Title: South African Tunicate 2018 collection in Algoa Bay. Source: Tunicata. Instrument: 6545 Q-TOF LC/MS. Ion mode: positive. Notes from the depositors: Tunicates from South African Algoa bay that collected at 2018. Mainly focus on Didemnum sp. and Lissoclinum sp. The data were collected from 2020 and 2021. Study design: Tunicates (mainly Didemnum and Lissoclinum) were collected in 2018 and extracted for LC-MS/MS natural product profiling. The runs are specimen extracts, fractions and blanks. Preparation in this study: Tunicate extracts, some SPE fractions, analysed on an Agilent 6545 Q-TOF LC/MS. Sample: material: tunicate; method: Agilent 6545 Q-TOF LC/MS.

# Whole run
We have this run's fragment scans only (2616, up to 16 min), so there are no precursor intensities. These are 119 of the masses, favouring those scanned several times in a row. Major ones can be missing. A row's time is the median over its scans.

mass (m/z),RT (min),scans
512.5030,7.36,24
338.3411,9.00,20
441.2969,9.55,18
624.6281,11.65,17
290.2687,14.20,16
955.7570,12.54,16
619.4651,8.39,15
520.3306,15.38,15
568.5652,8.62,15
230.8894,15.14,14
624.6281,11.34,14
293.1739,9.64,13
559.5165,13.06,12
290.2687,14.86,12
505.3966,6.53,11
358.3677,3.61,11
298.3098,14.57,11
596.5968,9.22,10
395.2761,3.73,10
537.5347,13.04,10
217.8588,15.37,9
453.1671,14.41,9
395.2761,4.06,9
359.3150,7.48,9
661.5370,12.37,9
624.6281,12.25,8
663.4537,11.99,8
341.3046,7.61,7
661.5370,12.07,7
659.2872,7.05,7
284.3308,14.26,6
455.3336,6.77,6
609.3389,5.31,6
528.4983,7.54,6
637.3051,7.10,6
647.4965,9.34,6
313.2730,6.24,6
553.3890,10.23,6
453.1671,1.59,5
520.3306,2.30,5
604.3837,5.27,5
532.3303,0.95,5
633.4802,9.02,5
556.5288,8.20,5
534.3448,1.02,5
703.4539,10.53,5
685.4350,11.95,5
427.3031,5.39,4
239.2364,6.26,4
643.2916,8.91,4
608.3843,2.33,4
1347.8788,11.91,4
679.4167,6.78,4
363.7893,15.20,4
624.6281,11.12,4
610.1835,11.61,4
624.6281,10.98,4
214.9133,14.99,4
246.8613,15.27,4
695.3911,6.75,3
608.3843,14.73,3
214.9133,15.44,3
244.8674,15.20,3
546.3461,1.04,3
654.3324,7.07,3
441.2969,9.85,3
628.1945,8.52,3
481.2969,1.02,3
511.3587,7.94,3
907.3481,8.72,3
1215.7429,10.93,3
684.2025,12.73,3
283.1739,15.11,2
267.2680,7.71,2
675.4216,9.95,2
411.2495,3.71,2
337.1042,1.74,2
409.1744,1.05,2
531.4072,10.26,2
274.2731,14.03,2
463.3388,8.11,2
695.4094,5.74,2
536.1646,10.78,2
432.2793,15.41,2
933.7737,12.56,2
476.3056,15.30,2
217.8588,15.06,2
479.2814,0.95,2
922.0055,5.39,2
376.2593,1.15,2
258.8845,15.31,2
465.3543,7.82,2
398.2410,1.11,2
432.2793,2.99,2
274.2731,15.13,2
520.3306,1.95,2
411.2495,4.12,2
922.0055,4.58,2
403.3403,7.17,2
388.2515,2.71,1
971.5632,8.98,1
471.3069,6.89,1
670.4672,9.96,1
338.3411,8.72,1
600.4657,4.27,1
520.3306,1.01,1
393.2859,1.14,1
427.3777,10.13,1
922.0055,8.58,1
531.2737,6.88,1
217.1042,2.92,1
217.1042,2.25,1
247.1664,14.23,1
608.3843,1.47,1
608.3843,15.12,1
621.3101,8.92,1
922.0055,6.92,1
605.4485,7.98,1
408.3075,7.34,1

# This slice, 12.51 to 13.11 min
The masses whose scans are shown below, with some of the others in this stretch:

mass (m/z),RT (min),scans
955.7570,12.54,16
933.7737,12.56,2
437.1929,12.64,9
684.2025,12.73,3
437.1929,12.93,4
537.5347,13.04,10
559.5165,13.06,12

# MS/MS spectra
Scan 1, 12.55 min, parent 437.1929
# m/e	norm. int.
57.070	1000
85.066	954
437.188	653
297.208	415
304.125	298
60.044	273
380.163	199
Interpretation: Small ions: 60.044 C2H6NO+, 57.070 C4H9+.

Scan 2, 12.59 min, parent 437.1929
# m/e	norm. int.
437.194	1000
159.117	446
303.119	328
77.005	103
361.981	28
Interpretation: Tentative composition C24H30NaO6+. (p = 0.85).
Chance of each structure for C24H30O6 [M+Na]+:
Dimethyldibenzylidene sorbitol, Cc1ccc(C2OC3COC(c4ccc(C)c(C)c4)OC3C(C(O)CO)O2)cc1C, p=18%
something else, p=82%
Annotated peaks:
m/z 159.117 C12H15+
m/z 303.119 C15H20NaO5+ (C9H10O lost)
m/z 437.194 C24H30NaO6+ precursor

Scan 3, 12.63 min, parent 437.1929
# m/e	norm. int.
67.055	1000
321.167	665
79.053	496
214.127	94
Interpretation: Tentatively Eplerenone, COC(=O)C1CC2=CC(=O)CCC2(C)C23OC2CC2(C)C(CCC24CCC(=O)O4)C13 (C24H30O6, [M+Na]+). (p = 0.60). Class: Steroids and steroid derivatives. A better scan would help confirm this.
Chance of each structure for C24H30O6 [M+Na]+:
Eplerenone, COC(=O)C1CC2=CC(=O)CCC2(C)C23OC2CC2(C)C(CCC24CCC(=O)O4)C13, p=60%
something else, p=40%
Annotated peaks:
m/z 67.055 C5H7+
m/z 79.053 C6H7+
m/z 321.167 C16H26NaO5+ (C8H4O lost)

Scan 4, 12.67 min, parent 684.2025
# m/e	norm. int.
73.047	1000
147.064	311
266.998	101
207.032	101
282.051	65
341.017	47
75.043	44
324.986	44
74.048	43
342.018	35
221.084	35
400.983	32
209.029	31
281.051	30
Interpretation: Reads as siloxane background ion. (p = 0.95)

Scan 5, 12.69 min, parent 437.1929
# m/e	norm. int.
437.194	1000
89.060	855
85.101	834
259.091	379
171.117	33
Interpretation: Tentative composition C24H30NaO6+. A better scan would help confirm this. (p = 0.89).
Annotated peaks:
m/z 85.101 C6H13+
m/z 437.194 C24H30NaO6+ precursor

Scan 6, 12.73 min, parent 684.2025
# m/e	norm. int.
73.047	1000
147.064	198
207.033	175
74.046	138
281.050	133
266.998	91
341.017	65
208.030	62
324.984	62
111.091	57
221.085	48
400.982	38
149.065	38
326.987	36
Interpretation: Reads as siloxane background ion. (p = 0.95)

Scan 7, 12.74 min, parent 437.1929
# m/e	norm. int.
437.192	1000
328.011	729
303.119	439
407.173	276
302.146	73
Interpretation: Tentative composition C24H30NaO6+. A better scan would help confirm this.

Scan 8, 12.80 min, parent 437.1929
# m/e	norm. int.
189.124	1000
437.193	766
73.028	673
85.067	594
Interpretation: Tentative composition C24H30NaO6+. A better scan would help confirm this. (p = 0.70).
Annotated peaks:
m/z 73.028 C3H5O2+
m/z 189.124 C11H18NaO+
m/z 437.193 C24H30NaO6+ precursor

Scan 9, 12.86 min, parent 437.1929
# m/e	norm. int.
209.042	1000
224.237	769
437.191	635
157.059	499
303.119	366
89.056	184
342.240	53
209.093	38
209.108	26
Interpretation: Tentative composition C24H30NaO6+. A better scan would help confirm this.

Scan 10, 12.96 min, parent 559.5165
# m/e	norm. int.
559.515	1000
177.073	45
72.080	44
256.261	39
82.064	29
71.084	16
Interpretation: The ion is C34H68N2NaO2+. Another ion of the same compound would help confirm this.

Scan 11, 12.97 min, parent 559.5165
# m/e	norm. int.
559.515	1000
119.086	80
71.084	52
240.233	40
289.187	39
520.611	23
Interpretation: Likely formula C34H68N2O2 ([M+Na]+, ion C34H68N2NaO2+). Another ion of the same compound would help confirm this. (p = 0.88).
Annotated peaks:
m/z 119.086 C9H11+
m/z 240.233 C15H30NO+
m/z 559.515 C34H68N2NaO2+ precursor

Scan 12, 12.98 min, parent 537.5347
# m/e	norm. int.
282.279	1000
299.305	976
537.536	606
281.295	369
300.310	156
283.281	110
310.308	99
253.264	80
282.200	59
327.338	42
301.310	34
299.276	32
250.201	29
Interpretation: Comes out with scan 11, and together they fit one molecule, C34H68N2O2, as [M+Na]+ there and [M+H]+ here. Tentatively N-[2-(hexadecanoylamino)ethyl]hexadecanamide, CCCCCCCCCCCCCCCC(=O)NCCNC(=O)CCCCCCCCCCCCCCC or a related isomer (C34H68N2O2, [M+H]+). (p = 0.66). Class: Fatty Acyls.
Annotated peaks:
m/z 253.264 C16H33N2+
m/z 281.295 C18H37N2+
m/z 282.279 C18H36NO+
m/z 299.305 C18H39N2O+
m/z 327.338 C20H43N2O+
m/z 537.536 C34H69N2O2+ precursor

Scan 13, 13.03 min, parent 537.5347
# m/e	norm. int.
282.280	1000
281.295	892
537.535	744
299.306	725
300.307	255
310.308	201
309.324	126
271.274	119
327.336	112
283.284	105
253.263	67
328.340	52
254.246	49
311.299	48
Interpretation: Comes out with scan 11, and together they fit one molecule, C34H68N2O2, as [M+Na]+ there and [M+H]+ here. Tentatively N-[2-(hexadecanoylamino)ethyl]hexadecanamide, CCCCCCCCCCCCCCCC(=O)NCCNC(=O)CCCCCCCCCCCCCCC or a related isomer (C34H68N2O2, [M+H]+). (p = 0.65). Class: Fatty Acyls.
Annotated peaks:
m/z 253.263 C16H33N2+
m/z 271.274 C16H35N2O+
m/z 281.295 C18H37N2+
m/z 282.280 C18H36NO+
m/z 299.306 C18H39N2O+
m/z 327.336 C20H43N2O+
m/z 537.535 C34H69N2O2+ precursor

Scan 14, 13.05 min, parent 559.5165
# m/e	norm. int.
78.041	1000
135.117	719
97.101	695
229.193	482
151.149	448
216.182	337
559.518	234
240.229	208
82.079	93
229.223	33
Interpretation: Appears at about the same time as scan 12, and together they fit one molecule, C34H68N2O2, as [M+H]+ there and [M+Na]+ here. Without that clue: Small ions: 151.149 C11H19+, 135.117 C10H15+, 97.101 C7H13+.

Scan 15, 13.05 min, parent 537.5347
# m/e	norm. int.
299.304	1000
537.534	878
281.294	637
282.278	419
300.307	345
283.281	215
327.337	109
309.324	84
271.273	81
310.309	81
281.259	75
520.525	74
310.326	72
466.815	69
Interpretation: Appears at about the same time as scan 11, and the two masses fit one molecule, C34H68N2O2, as [M+Na]+ there and [M+H]+ here. Tentatively N-[2-(hexadecanoylamino)ethyl]hexadecanamide, CCCCCCCCCCCCCCCC(=O)NCCNC(=O)CCCCCCCCCCCCCCC or a related isomer (C34H68N2O2, [M+H]+). (p = 0.62).
Annotated peaks:
m/z 271.273 C16H35N2O+
m/z 281.259 C17H33N2O+
m/z 281.294 C18H37N2+
m/z 282.278 C18H36NO+
m/z 299.304 C18H39N2O+
m/z 310.309 C20H40NO+
m/z 327.337 C20H43N2O+
m/z 537.534 C34H69N2O2+ precursor

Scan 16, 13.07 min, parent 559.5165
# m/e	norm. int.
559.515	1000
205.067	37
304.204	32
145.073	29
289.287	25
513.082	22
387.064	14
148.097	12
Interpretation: Appears at about the same time as scan 12, and the two masses fit one molecule, C34H68N2O2, as [M+H]+ there and [M+Na]+ here. So this ion is probably C34H68N2NaO2+.

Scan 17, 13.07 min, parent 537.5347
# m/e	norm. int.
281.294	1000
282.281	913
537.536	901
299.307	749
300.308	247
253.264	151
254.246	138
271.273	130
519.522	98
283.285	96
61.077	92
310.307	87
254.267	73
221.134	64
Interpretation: Appears at about the same time as scan 11, and the two masses fit one molecule, C34H68N2O2, as [M+Na]+ there and [M+H]+ here. So this ion is probably C34H69N2O2+.
Chance of each structure for C34H68N2O2 [M+H]+:
N-[2-(hexadecanoylamino)ethyl]hexadecanamide, CCCCCCCCCCCCCCCC(=O)NCCNC(=O)CCCCCCCCCCCCCCC, p=45%
something else, p=55%
Annotated peaks:
m/z 253.264 C16H33N2+
m/z 271.273 C16H35N2O+
m/z 281.294 C18H37N2+
m/z 299.307 C18H39N2O+
m/z 519.522 C34H67N2O+ (H2O lost)
m/z 537.536 C34H69N2O2+ precursor

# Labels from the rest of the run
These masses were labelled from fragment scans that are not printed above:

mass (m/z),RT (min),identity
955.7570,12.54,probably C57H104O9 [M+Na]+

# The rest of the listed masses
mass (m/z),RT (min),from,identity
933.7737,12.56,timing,probably [M+H]+ of the molecule that gives 955.7570 (C57H104O9)
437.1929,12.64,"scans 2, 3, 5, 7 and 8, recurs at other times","tentatively Eplerenone, C24H30O6 [M+Na]+ (perhaps background, or a peak's tail)"
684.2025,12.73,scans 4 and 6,probably a siloxane background ion
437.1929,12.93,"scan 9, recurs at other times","tentatively C24H30NaO6+ (perhaps background, or a peak's tail)"
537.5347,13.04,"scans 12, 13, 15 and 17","tentatively N-[2-(hexadecanoylamino)ethyl]hexadecanamide or an isomer, C34H68N2O2 [M+H]+, usually a lab contaminant"
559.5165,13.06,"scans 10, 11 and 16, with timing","probably [M+Na]+ of the molecule that gives 537.5347 (tentatively N-[2-(hexadecanoylamino)ethyl]hexadecanamide or an isomer), usually a lab contaminant"

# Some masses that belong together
- At 12.54 min, 2 masses probably come from one molecule, C57H104O9: 955.7570 [M+Na]+ and 933.7737 [M+H]+.
- At 13.04 min, 2 masses probably come from one molecule, tentatively N-[2-(hexadecanoylamino)ethyl]hexadecanamide or an isomer (C34H68N2O2), usually a lab contaminant: 537.5347 [M+H]+ and 559.5165 [M+Na]+.